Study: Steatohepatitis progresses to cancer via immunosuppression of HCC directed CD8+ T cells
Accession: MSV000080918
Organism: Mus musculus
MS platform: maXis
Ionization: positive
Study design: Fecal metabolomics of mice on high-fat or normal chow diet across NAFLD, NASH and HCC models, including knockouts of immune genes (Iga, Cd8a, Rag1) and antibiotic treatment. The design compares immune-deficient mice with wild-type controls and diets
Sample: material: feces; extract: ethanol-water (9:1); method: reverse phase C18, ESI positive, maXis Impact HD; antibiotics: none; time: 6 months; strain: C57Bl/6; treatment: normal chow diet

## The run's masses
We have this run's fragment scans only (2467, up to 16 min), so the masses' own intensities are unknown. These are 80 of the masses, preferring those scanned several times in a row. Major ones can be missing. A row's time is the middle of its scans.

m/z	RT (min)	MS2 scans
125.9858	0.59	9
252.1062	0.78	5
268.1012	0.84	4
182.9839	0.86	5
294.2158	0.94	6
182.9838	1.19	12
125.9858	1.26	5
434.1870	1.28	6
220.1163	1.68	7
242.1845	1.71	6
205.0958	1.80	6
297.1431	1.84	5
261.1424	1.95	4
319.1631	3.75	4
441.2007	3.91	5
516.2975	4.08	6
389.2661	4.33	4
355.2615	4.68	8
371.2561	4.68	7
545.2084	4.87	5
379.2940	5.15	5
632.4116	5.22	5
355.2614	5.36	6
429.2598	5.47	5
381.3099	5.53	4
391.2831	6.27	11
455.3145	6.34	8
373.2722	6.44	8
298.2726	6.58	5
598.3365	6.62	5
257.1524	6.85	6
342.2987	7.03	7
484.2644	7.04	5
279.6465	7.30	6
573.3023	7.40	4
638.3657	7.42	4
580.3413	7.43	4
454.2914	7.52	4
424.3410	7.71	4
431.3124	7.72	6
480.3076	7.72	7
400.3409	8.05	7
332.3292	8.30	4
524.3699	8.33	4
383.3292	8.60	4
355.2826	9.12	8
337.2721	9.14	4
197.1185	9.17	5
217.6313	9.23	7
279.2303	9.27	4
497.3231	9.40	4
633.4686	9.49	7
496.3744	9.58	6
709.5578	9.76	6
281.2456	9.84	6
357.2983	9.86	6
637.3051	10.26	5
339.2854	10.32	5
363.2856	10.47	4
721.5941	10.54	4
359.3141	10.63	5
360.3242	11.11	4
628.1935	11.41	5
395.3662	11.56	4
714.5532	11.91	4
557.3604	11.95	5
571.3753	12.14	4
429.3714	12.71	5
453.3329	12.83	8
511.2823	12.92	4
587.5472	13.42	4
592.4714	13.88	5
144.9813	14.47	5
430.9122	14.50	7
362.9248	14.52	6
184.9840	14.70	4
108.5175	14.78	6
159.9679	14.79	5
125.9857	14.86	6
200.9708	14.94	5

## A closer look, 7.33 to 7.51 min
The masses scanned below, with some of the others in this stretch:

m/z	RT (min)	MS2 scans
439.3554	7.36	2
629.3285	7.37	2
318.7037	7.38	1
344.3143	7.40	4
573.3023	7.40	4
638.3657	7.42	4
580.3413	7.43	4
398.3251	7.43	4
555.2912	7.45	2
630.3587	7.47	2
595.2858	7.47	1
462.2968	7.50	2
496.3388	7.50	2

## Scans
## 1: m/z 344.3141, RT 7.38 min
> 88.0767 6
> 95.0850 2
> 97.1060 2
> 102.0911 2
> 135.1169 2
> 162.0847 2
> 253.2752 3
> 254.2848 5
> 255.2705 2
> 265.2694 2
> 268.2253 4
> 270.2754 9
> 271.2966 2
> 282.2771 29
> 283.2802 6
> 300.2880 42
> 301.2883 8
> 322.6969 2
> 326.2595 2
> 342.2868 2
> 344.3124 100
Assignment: The ion is C20H42NO3+. Confidence 1.00.
Peak assignments:
  m/z 344.3124 C20H42NO3+ precursor
  m/z 300.2880 C18H38NO2+
  m/z 282.2771 C18H36NO+
  m/z 271.2966 C18H39O+
  m/z 270.2754 C17H36NO+
  m/z 254.2848 C17H36N+
  m/z 135.1169 C10H15+
  m/z 102.0911 C5H12NO+
  m/z 95.0850 C7H11+
  m/z 88.0767 C4H10NO+
Ranked candidates for C20H41NO3 [M+H]+:
  4-(hydroxymethyl)-2-methyl-6-tetradecyl-1,3-oxazinan-5-ol, CCCCCCCCCCCCCCC1OC(C)NC(CO)C1O: 10%
  other: 90%

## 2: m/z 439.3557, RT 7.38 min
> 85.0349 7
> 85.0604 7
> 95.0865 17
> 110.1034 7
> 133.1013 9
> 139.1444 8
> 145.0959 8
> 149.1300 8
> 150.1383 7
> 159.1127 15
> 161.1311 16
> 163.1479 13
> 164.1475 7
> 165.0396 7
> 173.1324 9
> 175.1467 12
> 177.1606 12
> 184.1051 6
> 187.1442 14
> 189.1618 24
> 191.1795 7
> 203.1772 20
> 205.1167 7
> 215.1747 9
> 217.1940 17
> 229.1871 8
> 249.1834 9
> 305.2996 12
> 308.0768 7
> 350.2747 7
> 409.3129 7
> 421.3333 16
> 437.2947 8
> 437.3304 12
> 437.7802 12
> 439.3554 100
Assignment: The ion is C30H47O2+.

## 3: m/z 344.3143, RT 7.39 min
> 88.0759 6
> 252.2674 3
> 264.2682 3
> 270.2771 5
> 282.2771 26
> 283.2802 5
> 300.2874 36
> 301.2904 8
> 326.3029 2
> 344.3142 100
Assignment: Likely formula C20H41NO3 ([M+H]+, ion C20H42NO3+). Confidence 0.74.
Peak assignments:
  m/z 344.3142 C20H42NO3+ precursor
  m/z 326.3029 C20H40NO2+
  m/z 300.2874 C18H38NO2+
  m/z 282.2771 C18H36NO+
  m/z 270.2771 C17H36NO+
  m/z 264.2682 C18H34N+
  m/z 252.2674 C17H34N+
  m/z 88.0759 C4H10NO+
Ranked candidates for C20H41NO3 [M+H]+:
  4-(hydroxymethyl)-2-methyl-6-tetradecyl-1,3-oxazinan-5-ol, CCCCCCCCCCCCCCC1OC(C)NC(CO)C1O: 10%
  other: 90%

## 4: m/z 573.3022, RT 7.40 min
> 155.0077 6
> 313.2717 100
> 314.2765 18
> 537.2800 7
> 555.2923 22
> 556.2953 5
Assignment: Likely the lipid LPI 16:0 (C25H49O12P, [M+H]+). Confidence 0.87.
Peak assignments:
  m/z 555.2923 C25H48O11P+
  m/z 537.2800 C25H46O10P+
  m/z 313.2717 C19H37O3+
  m/z 155.0077 C3H8O5P+

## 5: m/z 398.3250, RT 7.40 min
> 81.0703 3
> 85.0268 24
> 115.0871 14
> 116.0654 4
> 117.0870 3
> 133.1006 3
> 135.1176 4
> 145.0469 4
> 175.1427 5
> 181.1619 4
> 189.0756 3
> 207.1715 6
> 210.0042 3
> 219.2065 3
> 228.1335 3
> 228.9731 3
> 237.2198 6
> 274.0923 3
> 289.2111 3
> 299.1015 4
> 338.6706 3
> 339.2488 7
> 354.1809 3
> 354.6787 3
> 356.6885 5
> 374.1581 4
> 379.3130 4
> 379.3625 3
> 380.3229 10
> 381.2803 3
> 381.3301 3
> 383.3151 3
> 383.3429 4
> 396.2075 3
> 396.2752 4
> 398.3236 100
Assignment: Best ion formula, uncertain: C23H44NO4+.

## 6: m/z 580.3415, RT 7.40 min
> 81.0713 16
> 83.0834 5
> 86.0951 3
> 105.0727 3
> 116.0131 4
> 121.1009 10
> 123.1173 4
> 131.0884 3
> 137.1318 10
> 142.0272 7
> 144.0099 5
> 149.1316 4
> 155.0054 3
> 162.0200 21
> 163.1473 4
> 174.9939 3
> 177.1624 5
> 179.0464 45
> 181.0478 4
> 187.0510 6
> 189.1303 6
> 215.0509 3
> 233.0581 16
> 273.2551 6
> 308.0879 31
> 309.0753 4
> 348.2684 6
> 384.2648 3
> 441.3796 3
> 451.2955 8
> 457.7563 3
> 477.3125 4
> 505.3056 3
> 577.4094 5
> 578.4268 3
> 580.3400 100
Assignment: Tentatively CC(C)=CCCC(C)=CCCC(C)=CCCC(C)=CCSCC(NC(=O)CCC(N)C(=O)O)C(=O)NCC(=O)O or a related isomer (C30H49N3O6S, [M+H]+). Confidence 0.61. Class: Carboxylic acids and derivatives.
Peak assignments:
  m/z 580.3400 C30H50N3O6S+ precursor
  m/z 505.3056 C28H45N2O4S+
  m/z 451.2955 C25H43N2O3S+
  m/z 441.3796 C29H49N2O+
  m/z 215.0509 C13H11OS+
  m/z 189.1303 C10H21OS+
  m/z 181.0478 C9H9O4+
  m/z 177.1624 C13H21+
  m/z 163.1473 C12H19+
  m/z 162.0200 C5H8NO3S+
  m/z 149.1316 C11H17+
  m/z 144.0099 C5H6NO2S+
  m/z 137.1318 C10H17+
  m/z 131.0884 C7H15S+
  m/z 123.1173 C9H15+
  m/z 121.1009 C9H13+
  m/z 105.0727 C5H13S+
  m/z 86.0951 C5H12N+
  m/z 83.0834 C6H11+
  m/z 81.0713 C6H9+

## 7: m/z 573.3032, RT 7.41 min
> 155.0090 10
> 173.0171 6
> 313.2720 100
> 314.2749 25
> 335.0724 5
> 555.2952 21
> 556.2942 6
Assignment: Likely the lipid LPI 16:0 (C25H49O12P, [M+H]+). Confidence 0.88.
Peak assignments:
  m/z 555.2952 C25H48O11P+
  m/z 335.0724 C9H20O11P+
  m/z 313.2720 C19H37O3+
  m/z 155.0090 C3H8O5P+

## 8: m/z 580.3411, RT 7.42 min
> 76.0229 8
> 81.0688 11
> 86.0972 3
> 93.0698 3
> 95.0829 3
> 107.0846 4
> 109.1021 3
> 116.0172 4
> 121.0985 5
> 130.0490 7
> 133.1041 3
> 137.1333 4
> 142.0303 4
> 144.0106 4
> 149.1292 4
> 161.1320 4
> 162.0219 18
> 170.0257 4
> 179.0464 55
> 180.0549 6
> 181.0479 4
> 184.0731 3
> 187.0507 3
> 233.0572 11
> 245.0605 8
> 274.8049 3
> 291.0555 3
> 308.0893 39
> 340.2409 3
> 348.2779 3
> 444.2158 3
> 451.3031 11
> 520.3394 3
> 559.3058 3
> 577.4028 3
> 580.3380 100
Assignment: Tentatively CC(C)=CCCC(C)=CCCC(C)=CCCC(C)=CCSCC(NC(=O)CCC(N)C(=O)O)C(=O)NCC(=O)O or a related isomer (C30H49N3O6S, [M+H]+). Confidence 0.62.
Peak assignments:
  m/z 580.3380 C30H50N3O6S+ precursor
  m/z 444.2158 C20H34N3O6S+
  m/z 181.0479 C9H9O4+
  m/z 180.0549 C11H6N3+
  m/z 170.0257 C7H8NO2S+
  m/z 162.0219 C5H8NO3S+
  m/z 161.1320 C12H17+
  m/z 149.1292 C6H17N2O2+
  m/z 144.0106 C5H6NO2S+
  m/z 142.0303 C6H8NOS+
  m/z 137.1333 C10H17+
  m/z 133.1041 C7H17S+
  m/z 130.0490 C5H8NO3+
  m/z 116.0172 C4H6NOS+
  m/z 109.1021 C8H13+
  m/z 107.0846 C8H11+
  m/z 93.0698 C7H9+
  m/z 86.0972 C5H12N+
  m/z 81.0688 C6H9+
  m/z 76.0229 C2H6NS+

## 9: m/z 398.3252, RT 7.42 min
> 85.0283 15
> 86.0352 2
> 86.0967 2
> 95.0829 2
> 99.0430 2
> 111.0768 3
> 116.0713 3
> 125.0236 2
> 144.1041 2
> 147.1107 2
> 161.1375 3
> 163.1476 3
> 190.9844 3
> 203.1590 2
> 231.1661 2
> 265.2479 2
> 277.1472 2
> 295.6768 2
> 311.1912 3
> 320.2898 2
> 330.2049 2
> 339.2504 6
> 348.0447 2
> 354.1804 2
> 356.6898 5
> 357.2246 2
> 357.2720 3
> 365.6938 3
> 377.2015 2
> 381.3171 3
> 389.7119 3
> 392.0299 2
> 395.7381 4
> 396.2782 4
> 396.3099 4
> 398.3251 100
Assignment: Best ion formula, uncertain: C23H44NO4+.

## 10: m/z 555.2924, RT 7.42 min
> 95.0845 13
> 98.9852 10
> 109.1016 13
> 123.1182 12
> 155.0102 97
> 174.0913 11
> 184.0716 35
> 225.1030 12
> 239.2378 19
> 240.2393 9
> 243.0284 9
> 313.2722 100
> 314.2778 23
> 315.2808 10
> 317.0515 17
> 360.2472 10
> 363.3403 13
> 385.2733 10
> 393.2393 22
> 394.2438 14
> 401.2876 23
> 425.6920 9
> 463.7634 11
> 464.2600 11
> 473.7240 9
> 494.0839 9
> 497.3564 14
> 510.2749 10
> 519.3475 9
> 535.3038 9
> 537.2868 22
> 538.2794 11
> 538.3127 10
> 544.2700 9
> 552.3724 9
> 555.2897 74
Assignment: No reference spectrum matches. Formula: undetermined. Losses from the precursor: C6H10O5 to 393.2393. By mass alone: 109.1016 C8H13+.

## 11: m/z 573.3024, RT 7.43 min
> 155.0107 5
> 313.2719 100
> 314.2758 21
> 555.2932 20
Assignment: Likely the lipid LPI 16:0 (C25H49O12P, [M+H]+). Confidence 0.87.
Peak assignments:
  m/z 555.2932 C25H48O11P+
  m/z 313.2719 C19H37O3+

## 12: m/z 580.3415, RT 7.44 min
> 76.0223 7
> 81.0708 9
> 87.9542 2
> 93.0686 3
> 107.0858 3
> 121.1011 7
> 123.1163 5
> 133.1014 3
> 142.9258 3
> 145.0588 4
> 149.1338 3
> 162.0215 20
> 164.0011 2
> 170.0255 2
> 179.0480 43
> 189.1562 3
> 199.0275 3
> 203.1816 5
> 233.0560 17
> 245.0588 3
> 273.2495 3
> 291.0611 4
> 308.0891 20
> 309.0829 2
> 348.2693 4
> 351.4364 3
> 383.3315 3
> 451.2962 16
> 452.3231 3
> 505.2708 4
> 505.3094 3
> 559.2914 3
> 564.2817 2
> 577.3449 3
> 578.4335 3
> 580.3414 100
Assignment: Tentatively CC(C)=CCCC(C)=CCCC(C)=CCCC(C)=CCSCC(NC(=O)CCC(N)C(=O)O)C(=O)NCC(=O)O or a related isomer (C30H49N3O6S, [M+H]+). Confidence 0.59.
Peak assignments:
  m/z 580.3414 C30H50N3O6S+ precursor
  m/z 505.3094 C28H45N2O4S+
  m/z 505.2708 C27H41N2O5S+
  m/z 451.2962 C25H43N2O3S+
  m/z 309.0829 C17H13N2O4+
  m/z 273.2495 C15H33N2O2+
  m/z 203.1816 C12H27S+
  m/z 170.0255 C7H8NO2S+
  m/z 164.0011 C4H6NO4S+
  m/z 162.0215 C5H8NO3S+
  m/z 145.0588 C5H9N2O3+
  m/z 133.1014 C10H13+
  m/z 123.1163 C9H15+
  m/z 121.1011 C9H13+
  m/z 107.0858 C8H11+
  m/z 93.0686 C7H9+
  m/z 81.0708 C6H9+
  m/z 76.0223 C2H6NS+

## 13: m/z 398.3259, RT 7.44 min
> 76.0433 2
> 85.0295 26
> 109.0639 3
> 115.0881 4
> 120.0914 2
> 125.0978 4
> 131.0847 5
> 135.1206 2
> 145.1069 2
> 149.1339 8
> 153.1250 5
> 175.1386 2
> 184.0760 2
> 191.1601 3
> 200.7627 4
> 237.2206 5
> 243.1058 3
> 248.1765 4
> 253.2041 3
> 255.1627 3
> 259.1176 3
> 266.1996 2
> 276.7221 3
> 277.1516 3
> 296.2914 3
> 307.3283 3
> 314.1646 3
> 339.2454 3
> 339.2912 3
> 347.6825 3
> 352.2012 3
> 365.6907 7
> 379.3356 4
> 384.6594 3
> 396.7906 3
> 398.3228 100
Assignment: Best ion formula, uncertain: C23H44NO4+.

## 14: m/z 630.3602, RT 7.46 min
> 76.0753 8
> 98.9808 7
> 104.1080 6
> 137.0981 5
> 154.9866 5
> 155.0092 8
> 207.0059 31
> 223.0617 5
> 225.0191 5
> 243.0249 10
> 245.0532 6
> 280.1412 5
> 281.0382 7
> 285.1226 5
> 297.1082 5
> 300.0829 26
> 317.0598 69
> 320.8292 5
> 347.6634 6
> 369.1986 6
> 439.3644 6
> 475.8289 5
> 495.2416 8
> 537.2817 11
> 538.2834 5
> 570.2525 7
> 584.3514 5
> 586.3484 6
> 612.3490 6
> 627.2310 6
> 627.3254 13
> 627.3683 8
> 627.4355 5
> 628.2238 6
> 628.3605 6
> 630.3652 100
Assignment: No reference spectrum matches. Formula: undetermined. By mass alone: 104.1080 C5H14NO+, 76.0753 C3H10NO+.

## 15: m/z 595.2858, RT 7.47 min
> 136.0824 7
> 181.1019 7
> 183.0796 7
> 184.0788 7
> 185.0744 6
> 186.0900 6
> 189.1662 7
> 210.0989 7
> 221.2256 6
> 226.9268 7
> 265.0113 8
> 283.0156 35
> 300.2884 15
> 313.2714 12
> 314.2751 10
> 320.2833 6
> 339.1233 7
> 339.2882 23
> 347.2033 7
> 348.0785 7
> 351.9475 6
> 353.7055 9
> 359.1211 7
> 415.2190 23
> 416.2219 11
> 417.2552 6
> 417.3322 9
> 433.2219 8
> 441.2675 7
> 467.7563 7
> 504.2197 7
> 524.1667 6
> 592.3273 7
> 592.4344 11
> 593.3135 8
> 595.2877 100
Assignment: Appears at about the same time as scan 4, and the two masses fit one molecule, C25H49O12P, as [M+H]+ there and [M+Na]+ here. That would make the ion C25H49NaO12P+.

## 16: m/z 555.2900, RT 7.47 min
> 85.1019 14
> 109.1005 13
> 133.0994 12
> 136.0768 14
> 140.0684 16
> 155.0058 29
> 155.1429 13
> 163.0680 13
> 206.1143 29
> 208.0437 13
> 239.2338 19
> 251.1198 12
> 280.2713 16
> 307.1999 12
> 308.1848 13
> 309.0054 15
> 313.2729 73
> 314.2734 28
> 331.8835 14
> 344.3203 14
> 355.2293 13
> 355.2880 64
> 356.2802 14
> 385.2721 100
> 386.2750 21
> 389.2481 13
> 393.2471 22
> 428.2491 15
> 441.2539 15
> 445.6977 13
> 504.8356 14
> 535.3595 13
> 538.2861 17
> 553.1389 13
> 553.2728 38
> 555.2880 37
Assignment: Best ion formula, uncertain: C25H48O11P+. This ion alone may not settle the call. Confidence 0.56.
Peak assignments:
  m/z 555.2880 C25H48O11P+ precursor
  m/z 441.2539 C20H42O8P+
  m/z 393.2471 C19H37O8+
  m/z 389.2481 C20H37O7+
  m/z 385.2721 C18H42O6P+
  m/z 355.2293 C16H35O8+
  m/z 313.2729 C19H37O3+
  m/z 307.1999 C15H32O4P+
  m/z 239.2338 C16H31O+
  m/z 155.1429 C10H19O+
  m/z 133.0994 C10H13+
  m/z 109.1005 C8H13+
  m/z 85.1019 C6H13+

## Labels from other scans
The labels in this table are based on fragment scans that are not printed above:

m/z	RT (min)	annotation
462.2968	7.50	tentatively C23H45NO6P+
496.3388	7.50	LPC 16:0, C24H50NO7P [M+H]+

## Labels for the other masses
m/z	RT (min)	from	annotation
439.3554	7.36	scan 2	probably C30H47O2+
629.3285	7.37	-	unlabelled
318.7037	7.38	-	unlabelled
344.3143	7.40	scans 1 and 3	probably C20H41NO3 [M+H]+
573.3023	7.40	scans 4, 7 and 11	likely LPI 16:0, C25H49O12P [M+H]+
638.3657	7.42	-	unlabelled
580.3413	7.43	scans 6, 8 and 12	tentatively CC(C)=CCCC(C)=CCCC(C)=CCCC(C)=CCSCC(NC(=O)CCC(N)C(=O)O)C(=O)NCC(=O)O or an isomer, C30H49N3O6S [M+H]+
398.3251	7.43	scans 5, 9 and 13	tentatively C23H44NO4+
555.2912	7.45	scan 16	tentatively C25H48O11P+
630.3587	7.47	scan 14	unlabelled
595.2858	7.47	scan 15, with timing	probably [M+Na]+ of the molecule that gives 573.3023 (likely LPI 16:0)

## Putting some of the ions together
- At 7.40 min, 2 masses probably come from one molecule, likely LPI 16:0 (C25H49O12P): 573.3023 [M+H]+ and 595.2858 [M+Na]+.